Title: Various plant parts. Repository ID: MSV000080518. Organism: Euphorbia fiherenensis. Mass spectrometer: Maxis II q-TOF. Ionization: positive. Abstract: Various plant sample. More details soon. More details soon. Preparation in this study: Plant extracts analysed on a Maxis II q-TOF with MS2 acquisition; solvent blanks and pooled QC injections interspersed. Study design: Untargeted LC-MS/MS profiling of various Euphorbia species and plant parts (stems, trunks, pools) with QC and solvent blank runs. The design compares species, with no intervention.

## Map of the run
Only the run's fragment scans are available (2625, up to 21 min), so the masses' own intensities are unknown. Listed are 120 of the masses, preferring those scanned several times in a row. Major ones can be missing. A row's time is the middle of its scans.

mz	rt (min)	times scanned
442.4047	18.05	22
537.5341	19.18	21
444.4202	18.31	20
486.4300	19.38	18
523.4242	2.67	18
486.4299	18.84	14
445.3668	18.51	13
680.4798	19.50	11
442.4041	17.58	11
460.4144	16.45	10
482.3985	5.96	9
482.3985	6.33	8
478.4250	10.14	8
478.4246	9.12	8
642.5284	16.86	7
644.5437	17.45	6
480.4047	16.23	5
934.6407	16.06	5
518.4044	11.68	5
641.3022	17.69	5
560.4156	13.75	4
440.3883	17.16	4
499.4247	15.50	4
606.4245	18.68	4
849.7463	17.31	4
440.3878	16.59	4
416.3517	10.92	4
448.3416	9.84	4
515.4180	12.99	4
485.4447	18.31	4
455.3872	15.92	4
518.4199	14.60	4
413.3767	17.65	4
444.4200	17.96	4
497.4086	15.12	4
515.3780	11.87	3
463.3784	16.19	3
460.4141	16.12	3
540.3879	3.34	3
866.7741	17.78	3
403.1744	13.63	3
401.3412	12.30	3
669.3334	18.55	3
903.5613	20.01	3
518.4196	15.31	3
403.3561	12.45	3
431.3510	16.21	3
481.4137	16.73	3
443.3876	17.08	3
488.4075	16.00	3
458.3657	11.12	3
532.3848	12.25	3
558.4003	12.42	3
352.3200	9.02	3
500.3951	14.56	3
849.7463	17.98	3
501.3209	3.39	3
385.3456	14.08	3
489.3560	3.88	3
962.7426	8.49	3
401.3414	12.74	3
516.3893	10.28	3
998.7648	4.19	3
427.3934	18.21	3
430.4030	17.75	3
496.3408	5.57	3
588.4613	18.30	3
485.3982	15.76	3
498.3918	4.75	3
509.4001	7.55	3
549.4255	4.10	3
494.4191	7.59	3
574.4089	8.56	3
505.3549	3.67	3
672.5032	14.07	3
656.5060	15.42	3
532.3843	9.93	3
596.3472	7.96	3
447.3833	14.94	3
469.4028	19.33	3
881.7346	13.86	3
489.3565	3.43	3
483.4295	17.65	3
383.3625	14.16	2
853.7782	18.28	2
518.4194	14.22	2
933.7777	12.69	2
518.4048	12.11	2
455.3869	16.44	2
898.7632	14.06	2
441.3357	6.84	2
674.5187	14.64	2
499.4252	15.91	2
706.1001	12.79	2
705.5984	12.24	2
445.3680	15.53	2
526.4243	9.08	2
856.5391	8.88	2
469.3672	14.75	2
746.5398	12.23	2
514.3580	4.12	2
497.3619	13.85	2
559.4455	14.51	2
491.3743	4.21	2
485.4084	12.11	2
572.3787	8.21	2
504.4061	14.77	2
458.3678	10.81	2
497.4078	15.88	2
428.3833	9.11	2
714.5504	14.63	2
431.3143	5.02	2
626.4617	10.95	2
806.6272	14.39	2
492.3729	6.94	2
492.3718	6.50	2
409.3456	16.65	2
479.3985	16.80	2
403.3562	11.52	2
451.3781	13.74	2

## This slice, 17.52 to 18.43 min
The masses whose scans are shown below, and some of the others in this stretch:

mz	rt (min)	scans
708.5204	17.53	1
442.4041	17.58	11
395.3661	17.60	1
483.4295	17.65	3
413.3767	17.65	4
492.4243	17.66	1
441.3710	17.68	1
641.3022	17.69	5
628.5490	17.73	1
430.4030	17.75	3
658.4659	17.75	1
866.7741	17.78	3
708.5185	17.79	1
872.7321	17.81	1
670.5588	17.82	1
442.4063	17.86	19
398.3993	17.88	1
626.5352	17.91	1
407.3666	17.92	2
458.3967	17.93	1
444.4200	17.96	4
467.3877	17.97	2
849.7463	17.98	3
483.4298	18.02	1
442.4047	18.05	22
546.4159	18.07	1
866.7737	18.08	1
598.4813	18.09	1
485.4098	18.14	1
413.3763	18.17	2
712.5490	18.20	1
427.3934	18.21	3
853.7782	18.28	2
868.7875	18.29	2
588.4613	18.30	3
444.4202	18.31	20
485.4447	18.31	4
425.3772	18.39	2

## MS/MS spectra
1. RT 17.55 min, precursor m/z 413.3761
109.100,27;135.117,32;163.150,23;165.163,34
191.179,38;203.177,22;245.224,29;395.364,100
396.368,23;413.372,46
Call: Ion formula C29H49O+; adduct and structure open. (p = 0.96).
Peak formulas, by exact mass: 109.100 = C8H13+ | 165.163 = C12H21+ | 245.224 = C18H29+ | 395.364 = C29H47+ loss of H2O | 413.372 = C29H49O+ precursor

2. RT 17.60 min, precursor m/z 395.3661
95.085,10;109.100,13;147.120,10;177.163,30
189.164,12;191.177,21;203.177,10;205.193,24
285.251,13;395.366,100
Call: Ion formula C29H47+; adduct and structure open. (p = 0.99).
Peak formulas, by exact mass: 95.085 = C7H11+ | 109.100 = C8H13+ | 205.193 = C15H25+ | 395.366 = C29H47+ precursor

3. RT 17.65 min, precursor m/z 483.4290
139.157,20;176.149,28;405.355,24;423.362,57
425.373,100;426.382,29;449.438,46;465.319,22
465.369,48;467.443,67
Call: Best ion formula, uncertain: C32H55N2O+. This scan alone may not settle the call. Some main peaks are unassigned, so the spectrum may be mixed.

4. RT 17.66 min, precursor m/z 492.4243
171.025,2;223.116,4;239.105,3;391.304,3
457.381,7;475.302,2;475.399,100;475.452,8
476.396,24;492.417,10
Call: Candidate ion formulas, none certain: C27H58NO6+, score 0.88. If C27H58NO6+: fragments: 476.396 C26H54NO6+, 475.399 C27H55O6+, 223.116 C9H19O6+. Neutral losses: NH3 to 475.399.

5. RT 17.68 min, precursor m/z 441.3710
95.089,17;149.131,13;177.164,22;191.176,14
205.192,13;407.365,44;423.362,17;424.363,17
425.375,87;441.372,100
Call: Ion formula C30H49O2+; adduct and structure open.

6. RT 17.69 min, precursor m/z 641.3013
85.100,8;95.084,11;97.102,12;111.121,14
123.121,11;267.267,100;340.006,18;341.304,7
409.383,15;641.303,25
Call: Small ions: 97.102 C7H13+, 85.100 C6H13+.

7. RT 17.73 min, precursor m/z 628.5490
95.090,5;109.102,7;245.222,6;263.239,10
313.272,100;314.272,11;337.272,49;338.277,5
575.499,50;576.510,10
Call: Best ion formula, uncertain: C37H74NO6+.
Peak formulas, by exact mass: 109.102 = C8H13+ | 263.239 = C18H31O+ | 313.272 = C19H37O3+ | 337.272 = C21H37O3+ | 575.499 = C37H67O4+ loss of 2 H2O + NH3

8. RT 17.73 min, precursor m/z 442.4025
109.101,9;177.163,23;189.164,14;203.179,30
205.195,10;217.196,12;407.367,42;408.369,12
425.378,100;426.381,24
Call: Ion C30H52NO+, likely [M+NH4]+ of C30H48O; structure open. This scan alone may not settle the call. (p = 0.82).
Peak formulas, by exact mass: 109.101 = C8H13+ | 205.195 = C15H25+ | 217.196 = C16H25+ | 407.367 = C30H47+ loss of H2O + NH3 | 425.378 = C30H49O+ loss of NH3

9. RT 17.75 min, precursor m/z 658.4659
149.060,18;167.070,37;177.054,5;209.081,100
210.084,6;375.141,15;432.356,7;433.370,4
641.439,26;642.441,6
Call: Candidate ion formulas, none certain: C37H65NNaO7+, score 0.29. Neutral losses: NH3 to 641.439.

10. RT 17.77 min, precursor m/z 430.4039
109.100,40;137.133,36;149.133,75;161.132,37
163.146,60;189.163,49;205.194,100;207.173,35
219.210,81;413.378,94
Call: Ion formula C29H52NO+; adduct and structure open. (p = 0.93).
Peak formulas, by exact mass: 109.100 = C8H13+ | 137.133 = C10H17+ | 205.194 = C15H25+ | 207.173 = C14H23O+ | 219.210 = C16H27+ | 413.378 = C29H49O+ loss of NH3

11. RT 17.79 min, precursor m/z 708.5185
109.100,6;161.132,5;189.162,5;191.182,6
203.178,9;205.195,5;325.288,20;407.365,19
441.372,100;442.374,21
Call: Best ion formula, uncertain: C39H75KNO7+. This ion alone may not settle the call. (p = 0.82).
Peak formulas, by exact mass: 109.100 = C8H13+ | 205.195 = C15H25+ | 325.288 = C24H37+ | 407.365 = C25H52KO+

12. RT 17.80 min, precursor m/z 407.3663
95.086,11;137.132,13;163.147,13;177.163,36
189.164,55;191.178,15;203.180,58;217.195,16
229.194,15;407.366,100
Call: Ion formula C30H47+; adduct and structure open. (p = 0.96).
Ranked candidates for C30H50O2 [M+H-2H2O]+: Betulin, C=C(C)C1CCC2(CO)CCC3(C)C(CCC4C5(C)CCC(O)C(C)(C)C5CCC43C)C12 13% | something else 87%
Peak formulas, by exact mass: 95.086 = C7H11+ | 137.132 = C10H17+ | 217.195 = C16H25+ | 229.194 = C17H25+ | 407.366 = C30H47+ precursor

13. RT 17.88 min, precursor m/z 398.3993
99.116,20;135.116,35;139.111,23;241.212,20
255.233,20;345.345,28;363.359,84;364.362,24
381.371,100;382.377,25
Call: Best ion formula, uncertain: C25H52NO2+. (p = 0.72).
Peak formulas, by exact mass: 99.116 = C7H15+ | 139.111 = C9H15O+ | 255.233 = C16H31O2+ | 363.359 = C25H47O+ loss of H2O + NH3 | 381.371 = C25H49O2+ loss of NH3

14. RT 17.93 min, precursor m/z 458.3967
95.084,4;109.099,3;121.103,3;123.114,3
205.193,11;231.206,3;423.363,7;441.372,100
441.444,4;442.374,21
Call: Ion C30H52NO2+, likely [M+NH4]+ of C30H48O2; structure open. (p = 0.92).
Ranked candidates for C30H48O2 [M+NH4]+: Roburic acid, C=C(C)C1CCC2(C)C(CC=C3C4C(C)C(C)CCC4(C)CCC32C)C1(C)CCC(=O)O 5% | CC1CCC2(C)CCC3(C)C(=CCC4C5(C)CCC(=O)OC(C)(C)C5CCC43C)C2C1C 5% | something else 90%
Peak formulas, by exact mass: 205.193 = C15H25+ | 423.363 = C30H47O+ loss of H2O + NH3 | 441.372 = C30H49O2+ loss of NH3

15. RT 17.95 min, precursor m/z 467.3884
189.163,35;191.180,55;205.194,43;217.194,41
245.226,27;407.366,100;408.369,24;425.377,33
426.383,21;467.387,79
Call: Ion formula C32H51O2+; adduct and structure open. (p = 1.00). Likely class: Prenol lipids.
Peak formulas, by exact mass: 205.194 = C15H25+ | 217.194 = C16H25+ | 245.226 = C18H29+ | 407.366 = C30H47+ loss of C2H4O2 | 425.377 = C30H49O+ loss of C2H2O | 467.387 = C32H51O2+ precursor

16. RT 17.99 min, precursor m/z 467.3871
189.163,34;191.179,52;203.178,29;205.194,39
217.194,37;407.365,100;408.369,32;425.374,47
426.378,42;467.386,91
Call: Ion formula C32H51O2+; adduct and structure open. (p = 1.00). Likely class: Prenol lipids.
Peak formulas, by exact mass: 205.194 = C15H25+ | 217.194 = C16H25+ | 407.365 = C30H47+ loss of C2H4O2 | 425.374 = C30H49O+ loss of C2H2O | 467.386 = C32H51O2+ precursor

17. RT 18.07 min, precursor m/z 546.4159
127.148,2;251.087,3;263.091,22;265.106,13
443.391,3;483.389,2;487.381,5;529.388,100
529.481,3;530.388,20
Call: Candidate ion formulas, none certain: C33H56NO5+, score 0.77. The first would be C33H52O5 as [M+NH4]+. If C33H56NO5+: fragments: 530.388 C32H52NO5+, 529.388 C33H53O5+, 487.381 C31H51O4+, 265.106 C14H17O5+, 263.091 C14H15O5+. Neutral losses: NH3 to 529.388.

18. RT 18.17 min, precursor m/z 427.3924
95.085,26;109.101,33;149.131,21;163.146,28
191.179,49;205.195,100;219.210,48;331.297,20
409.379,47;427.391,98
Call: Ion formula C30H51O+; adduct and structure open. (p = 1.00). Likely class: Prenol lipids.
Peak formulas, by exact mass: 95.085 = C7H11+ | 109.101 = C8H13+ | 205.195 = C15H25+ | 219.210 = C16H27+ | 331.297 = C23H39O+ loss of C7H12 | 409.379 = C30H49+ loss of H2O | 427.391 = C30H51O+ precursor

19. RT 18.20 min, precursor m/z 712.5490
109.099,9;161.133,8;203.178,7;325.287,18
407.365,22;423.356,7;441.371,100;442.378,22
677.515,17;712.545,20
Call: Ion C44H74NO6+, likely [M+NH4]+ of C44H70O6; structure open. (p = 0.77).
Peak formulas, by exact mass: 325.287 = C24H37+ | 407.365 = C30H47+ | 441.371 = C30H49O2+ | 677.515 = C44H69O5+ loss of H2O + NH3 | 712.545 = C44H74NO6+ precursor

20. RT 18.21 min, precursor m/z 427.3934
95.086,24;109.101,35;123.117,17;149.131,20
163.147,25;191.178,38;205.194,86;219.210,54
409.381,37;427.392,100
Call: Ion formula C30H51O+; adduct and structure open. (p = 1.00). Likely class: Prenol lipids.
Peak formulas, by exact mass: 95.086 = C7H11+ | 109.101 = C8H13+ | 205.194 = C15H25+ | 219.210 = C16H27+ | 409.381 = C30H49+ loss of H2O | 427.392 = C30H51O+ precursor

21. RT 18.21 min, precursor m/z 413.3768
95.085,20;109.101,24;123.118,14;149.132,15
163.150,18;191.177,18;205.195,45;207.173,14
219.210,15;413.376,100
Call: Ion C29H49O+, likely [M+H]+ of C29H48O; structure open. (p = 0.79).
Peak formulas, by exact mass: 95.085 = C7H11+ | 109.101 = C8H13+ | 205.195 = C15H25+ | 207.173 = C14H23O+ | 219.210 = C16H27+ | 413.376 = C29H49O+ precursor

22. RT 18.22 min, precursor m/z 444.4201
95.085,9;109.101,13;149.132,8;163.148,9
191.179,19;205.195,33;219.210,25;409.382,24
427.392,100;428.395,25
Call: Ion formula C30H54NO+; adduct and structure open. This scan alone may not settle the call. (p = 0.98).
Ranked candidates for C30H50O [M+NH4]+: beta-amyrin, CC1(C)CCC2(C)CCC3(C)C(=CCC4C5(C)CCC(O)C(C)(C)C5CCC43C)C2C1 20% | CC(C)C1=C2CCC3(C)C(CCC4C5(C)CCC(O)C(C)(C)C5CCC43C)C2(C)CC1 4% | something else 76%
Peak formulas, by exact mass: 95.085 = C7H11+ | 109.101 = C8H13+ | 205.195 = C15H25+ | 219.210 = C16H27+ | 409.382 = C30H49+ loss of H2O + NH3 | 427.392 = C30H51O+ loss of NH3

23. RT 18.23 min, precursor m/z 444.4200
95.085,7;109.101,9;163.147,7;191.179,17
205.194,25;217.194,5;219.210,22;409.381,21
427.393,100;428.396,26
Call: Ion formula C30H54NO+; adduct and structure open. This scan alone may not settle the call. (p = 0.98).
Peak formulas, by exact mass: 95.085 = C7H11+ | 109.101 = C8H13+ | 205.194 = C15H25+ | 217.194 = C16H25+ | 219.210 = C16H27+ | 409.381 = C30H49+ loss of H2O + NH3 | 427.393 = C30H51O+ loss of NH3

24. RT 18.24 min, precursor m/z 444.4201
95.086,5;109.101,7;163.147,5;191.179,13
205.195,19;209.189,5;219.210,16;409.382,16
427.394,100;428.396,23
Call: Ion formula C30H54NO+; adduct and structure open. This scan alone may not settle the call. (p = 0.98).
Peak formulas, by exact mass: 95.086 = C7H11+ | 109.101 = C8H13+ | 205.195 = C15H25+ | 209.189 = C14H25O+ | 219.210 = C16H27+ | 409.382 = C30H49+ loss of H2O + NH3 | 427.394 = C30H51O+ loss of NH3

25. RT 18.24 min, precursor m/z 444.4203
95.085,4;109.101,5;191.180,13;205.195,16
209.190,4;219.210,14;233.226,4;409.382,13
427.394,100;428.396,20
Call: Ion formula C30H54NO+; adduct and structure open. This scan alone may not settle the call. (p = 0.96).
Peak formulas, by exact mass: 95.085 = C7H11+ | 109.101 = C8H13+ | 205.195 = C15H25+ | 209.190 = C14H25O+ | 219.210 = C16H27+ | 233.226 = C17H29+ | 409.382 = C30H49+ loss of H2O + NH3 | 427.394 = C30H51O+ loss of NH3

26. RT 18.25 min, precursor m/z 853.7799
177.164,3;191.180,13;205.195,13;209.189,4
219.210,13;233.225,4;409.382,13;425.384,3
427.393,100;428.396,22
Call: Ion formula C60H101O2+; adduct and structure open. (p = 0.93).
Peak formulas, by exact mass: 205.195 = C15H25+ | 209.189 = C14H25O+ | 219.210 = C16H27+ | 409.382 = C30H49+ | 427.393 = C30H51O+

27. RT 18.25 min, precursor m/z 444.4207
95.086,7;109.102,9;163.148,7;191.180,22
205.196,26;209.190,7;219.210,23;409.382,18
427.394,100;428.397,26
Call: Ion formula C30H54NO+; adduct and structure open. This scan alone may not settle the call. (p = 0.95).
Peak formulas, by exact mass: 95.086 = C7H11+ | 109.102 = C8H13+ | 205.196 = C15H25+ | 209.190 = C14H25O+ | 219.210 = C16H27+ | 409.382 = C30H49+ loss of H2O + NH3 | 427.394 = C30H51O+ loss of NH3

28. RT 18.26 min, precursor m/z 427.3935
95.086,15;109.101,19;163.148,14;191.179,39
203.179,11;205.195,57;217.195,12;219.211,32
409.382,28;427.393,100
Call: Ion formula C30H51O+; adduct and structure open. (p = 1.00). Likely class: Prenol lipids.
Peak formulas, by exact mass: 95.086 = C7H11+ | 109.101 = C8H13+ | 205.195 = C15H25+ | 217.195 = C16H25+ | 219.211 = C16H27+ | 409.382 = C30H49+ loss of H2O | 427.393 = C30H51O+ precursor

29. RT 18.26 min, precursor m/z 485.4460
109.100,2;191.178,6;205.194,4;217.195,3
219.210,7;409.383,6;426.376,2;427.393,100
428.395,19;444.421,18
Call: Best ion formula, uncertain: C32H57N2O+. (p = 0.53).
Peak formulas, by exact mass: 205.194 = C15H25+ | 219.210 = C16H27+ | 409.383 = C30H49+ loss of C2H8N2O | 427.393 = C30H51O+ loss of C2H6N2 | 444.421 = C30H54NO+ loss of C2H3N

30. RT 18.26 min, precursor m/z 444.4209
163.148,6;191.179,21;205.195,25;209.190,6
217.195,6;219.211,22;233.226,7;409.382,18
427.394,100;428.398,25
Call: Ion formula C30H54NO+; adduct and structure open. This scan alone may not settle the call. (p = 0.95).
Peak formulas, by exact mass: 205.195 = C15H25+ | 209.190 = C14H25O+ | 217.195 = C16H25+ | 219.211 = C16H27+ | 233.226 = C17H29+ | 409.382 = C30H49+ loss of H2O + NH3 | 427.394 = C30H51O+ loss of NH3

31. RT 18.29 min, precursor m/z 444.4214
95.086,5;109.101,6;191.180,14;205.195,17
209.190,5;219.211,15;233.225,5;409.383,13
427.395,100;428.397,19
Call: Ion formula C30H54NO+; adduct and structure open. This scan alone may not settle the call. (p = 0.93).
Peak formulas, by exact mass: 95.086 = C7H11+ | 109.101 = C8H13+ | 205.195 = C15H25+ | 209.190 = C14H25O+ | 219.211 = C16H27+ | 233.225 = C17H29+ | 409.383 = C30H49+ loss of H2O + NH3 | 427.395 = C30H51O+ loss of NH3

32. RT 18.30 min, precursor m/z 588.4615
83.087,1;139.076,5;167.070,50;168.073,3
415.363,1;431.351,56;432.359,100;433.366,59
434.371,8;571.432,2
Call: Candidate ion formulas, none certain: C36H62NO5+, score 0.65. The first would be C36H58O5 as [M+NH4]+. If C36H62NO5+: assigned product ions: 433.366 C28H49O3+, 431.351 C28H47O3+, 167.070 C9H11O3+, 139.076 C8H11O2+.

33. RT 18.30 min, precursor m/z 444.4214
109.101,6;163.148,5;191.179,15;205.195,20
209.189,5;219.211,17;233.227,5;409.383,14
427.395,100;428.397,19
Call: Ion formula C30H54NO+; adduct and structure open. This scan alone may not settle the call. (p = 0.92).
Ranked candidates for C30H50O [M+NH4]+: beta-amyrin, CC1(C)CCC2(C)CCC3(C)C(=CCC4C5(C)CCC(O)C(C)(C)C5CCC43C)C2C1 18% | CC(C)C1=C2CCC3(C)C(CCC4C5(C)CCC(O)C(C)(C)C5CCC43C)C2(C)CC1 3% | something else 79%
Peak formulas, by exact mass: 109.101 = C8H13+ | 205.195 = C15H25+ | 209.189 = C14H25O+ | 219.211 = C16H27+ | 233.227 = C17H29+ | 409.383 = C30H49+ loss of H2O + NH3 | 427.395 = C30H51O+ loss of NH3

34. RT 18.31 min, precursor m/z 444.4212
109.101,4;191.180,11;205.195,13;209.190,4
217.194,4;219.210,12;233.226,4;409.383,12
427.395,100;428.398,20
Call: Ion formula C30H54NO+; adduct and structure open. This scan alone may not settle the call. (p = 0.93).
Peak formulas, by exact mass: 205.195 = C15H25+ | 209.190 = C14H25O+ | 219.210 = C16H27+ | 409.383 = C30H49+ loss of H2O + NH3 | 427.395 = C30H51O+ loss of NH3

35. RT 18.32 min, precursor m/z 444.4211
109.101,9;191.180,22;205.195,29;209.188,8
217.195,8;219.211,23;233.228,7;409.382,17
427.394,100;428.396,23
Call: Best ion formula, uncertain: C30H54NO+. This ion alone may not settle the call. (p = 0.89).
Peak formulas, by exact mass: 109.101 = C8H13+ | 205.195 = C15H25+ | 209.188 = C14H25O+ | 217.195 = C16H25+ | 219.211 = C16H27+ | 233.228 = C17H29+ | 409.382 = C30H49+ loss of H2O + NH3 | 427.394 = C30H51O+ loss of NH3

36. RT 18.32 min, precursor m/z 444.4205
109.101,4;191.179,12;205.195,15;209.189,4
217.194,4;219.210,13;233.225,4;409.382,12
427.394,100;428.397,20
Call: Best ion formula, uncertain: C30H54NO+. This scan alone may not settle the call. (p = 0.84).
Peak formulas, by exact mass: 205.195 = C15H25+ | 209.189 = C14H25O+ | 217.194 = C16H25+ | 219.210 = C16H27+ | 409.382 = C30H49+ loss of H2O + NH3 | 427.394 = C30H51O+ loss of NH3

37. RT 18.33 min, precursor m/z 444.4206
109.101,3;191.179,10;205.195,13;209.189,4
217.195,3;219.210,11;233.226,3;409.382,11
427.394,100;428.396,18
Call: Best ion formula, uncertain: C30H54NO+. This scan alone may not settle the call. (p = 0.89).
Peak formulas, by exact mass: 205.195 = C15H25+ | 219.210 = C16H27+ | 409.382 = C30H49+ loss of H2O + NH3 | 427.394 = C30H51O+ loss of NH3

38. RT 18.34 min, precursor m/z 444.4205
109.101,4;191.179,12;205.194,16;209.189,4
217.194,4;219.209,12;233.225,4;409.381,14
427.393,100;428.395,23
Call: Best ion formula, uncertain: C30H54NO+. This scan alone may not settle the call. (p = 0.74).
Ranked candidates for C30H50O [M+NH4]+: beta-amyrin, CC1(C)CCC2(C)CCC3(C)C(=CCC4C5(C)CCC(O)C(C)(C)C5CCC43C)C2C1 14% | CC(C)C1=C2CCC3(C)C(CCC4C5(C)CCC(O)C(C)(C)C5CCC43C)C2(C)CC1 3% | something else 83%
Peak formulas, by exact mass: 205.194 = C15H25+ | 209.189 = C14H25O+ | 217.194 = C16H25+ | 219.209 = C16H27+ | 233.225 = C17H29+ | 409.381 = C30H49+ loss of H2O + NH3 | 427.393 = C30H51O+ loss of NH3

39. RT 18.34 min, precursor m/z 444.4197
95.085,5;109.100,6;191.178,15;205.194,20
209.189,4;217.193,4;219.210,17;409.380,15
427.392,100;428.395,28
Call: Best ion formula, uncertain: C30H54NO+. This scan alone may not settle the call. (p = 0.90).
Ranked candidates for C30H50O [M+NH4]+: beta-amyrin, CC1(C)CCC2(C)CCC3(C)C(=CCC4C5(C)CCC(O)C(C)(C)C5CCC43C)C2C1 18% | CC(C)C1=C2CCC3(C)C(CCC4C5(C)CCC(O)C(C)(C)C5CCC43C)C2(C)CC1 3% | something else 79%
Peak formulas, by exact mass: 95.085 = C7H11+ | 109.100 = C8H13+ | 205.194 = C15H25+ | 209.189 = C14H25O+ | 217.193 = C16H25+ | 219.210 = C16H27+ | 409.380 = C30H49+ loss of H2O + NH3 | 427.392 = C30H51O+ loss of NH3

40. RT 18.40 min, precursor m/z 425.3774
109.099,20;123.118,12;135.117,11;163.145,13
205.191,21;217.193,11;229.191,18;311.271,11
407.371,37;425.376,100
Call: Ion formula C30H49O+; adduct and structure open. (p = 0.99). Likely class: Prenol lipids.
Peak formulas, by exact mass: 109.099 = C8H13+ | 217.193 = C16H25+ | 311.271 = C23H35+ | 407.371 = C30H47+ loss of H2O | 425.376 = C30H49O+ precursor

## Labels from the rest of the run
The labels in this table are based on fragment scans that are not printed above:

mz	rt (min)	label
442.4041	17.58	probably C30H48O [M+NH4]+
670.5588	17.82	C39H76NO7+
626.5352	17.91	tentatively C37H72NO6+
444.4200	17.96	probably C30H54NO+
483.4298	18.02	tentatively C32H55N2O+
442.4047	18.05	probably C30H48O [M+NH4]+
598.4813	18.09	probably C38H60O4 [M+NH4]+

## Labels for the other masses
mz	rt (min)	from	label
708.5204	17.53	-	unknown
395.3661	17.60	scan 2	C29H47+
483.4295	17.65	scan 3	tentatively C32H55N2O+ (the spectrum may be mixed)
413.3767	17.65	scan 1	C29H49O+
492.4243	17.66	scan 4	unknown
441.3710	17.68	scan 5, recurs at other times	probably C30H49O2+ (perhaps background, or a peak's tail)
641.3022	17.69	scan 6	unknown
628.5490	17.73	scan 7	tentatively C37H74NO6+
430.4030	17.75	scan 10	C29H52NO+
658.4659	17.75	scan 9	unknown
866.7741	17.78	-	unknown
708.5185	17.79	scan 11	tentatively C39H75KNO7+
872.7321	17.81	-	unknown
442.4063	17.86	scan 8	probably C30H48O [M+NH4]+
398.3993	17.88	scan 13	tentatively C25H52NO2+
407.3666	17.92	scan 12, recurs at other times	C30H47+ (perhaps background, or a peak's tail)
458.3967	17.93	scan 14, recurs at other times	probably C30H48O2 [M+NH4]+ (perhaps background, or a peak's tail)
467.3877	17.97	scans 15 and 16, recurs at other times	C32H51O2+ (perhaps background, or a peak's tail)
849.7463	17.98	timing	probably [2M+H]+ of the molecule that gives 442.4047 (C30H48O)
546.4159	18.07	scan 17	unknown
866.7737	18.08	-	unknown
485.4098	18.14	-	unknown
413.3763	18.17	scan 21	probably C29H48O [M+H]+
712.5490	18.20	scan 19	probably C44H70O6 [M+NH4]+
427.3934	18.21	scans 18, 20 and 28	C30H51O+
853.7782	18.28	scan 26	C60H101O2+
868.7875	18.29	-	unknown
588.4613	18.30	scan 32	unknown
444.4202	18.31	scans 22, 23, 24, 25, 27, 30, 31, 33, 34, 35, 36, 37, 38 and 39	probably C30H54NO+
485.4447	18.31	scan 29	tentatively C32H57N2O+
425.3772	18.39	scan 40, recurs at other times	C30H49O+ (perhaps background, or a peak's tail)

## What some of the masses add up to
- At 18.05 min, 2 masses probably come from one molecule, C30H48O: 442.4047 [M+NH4]+ and 849.7463 [2M+H]+.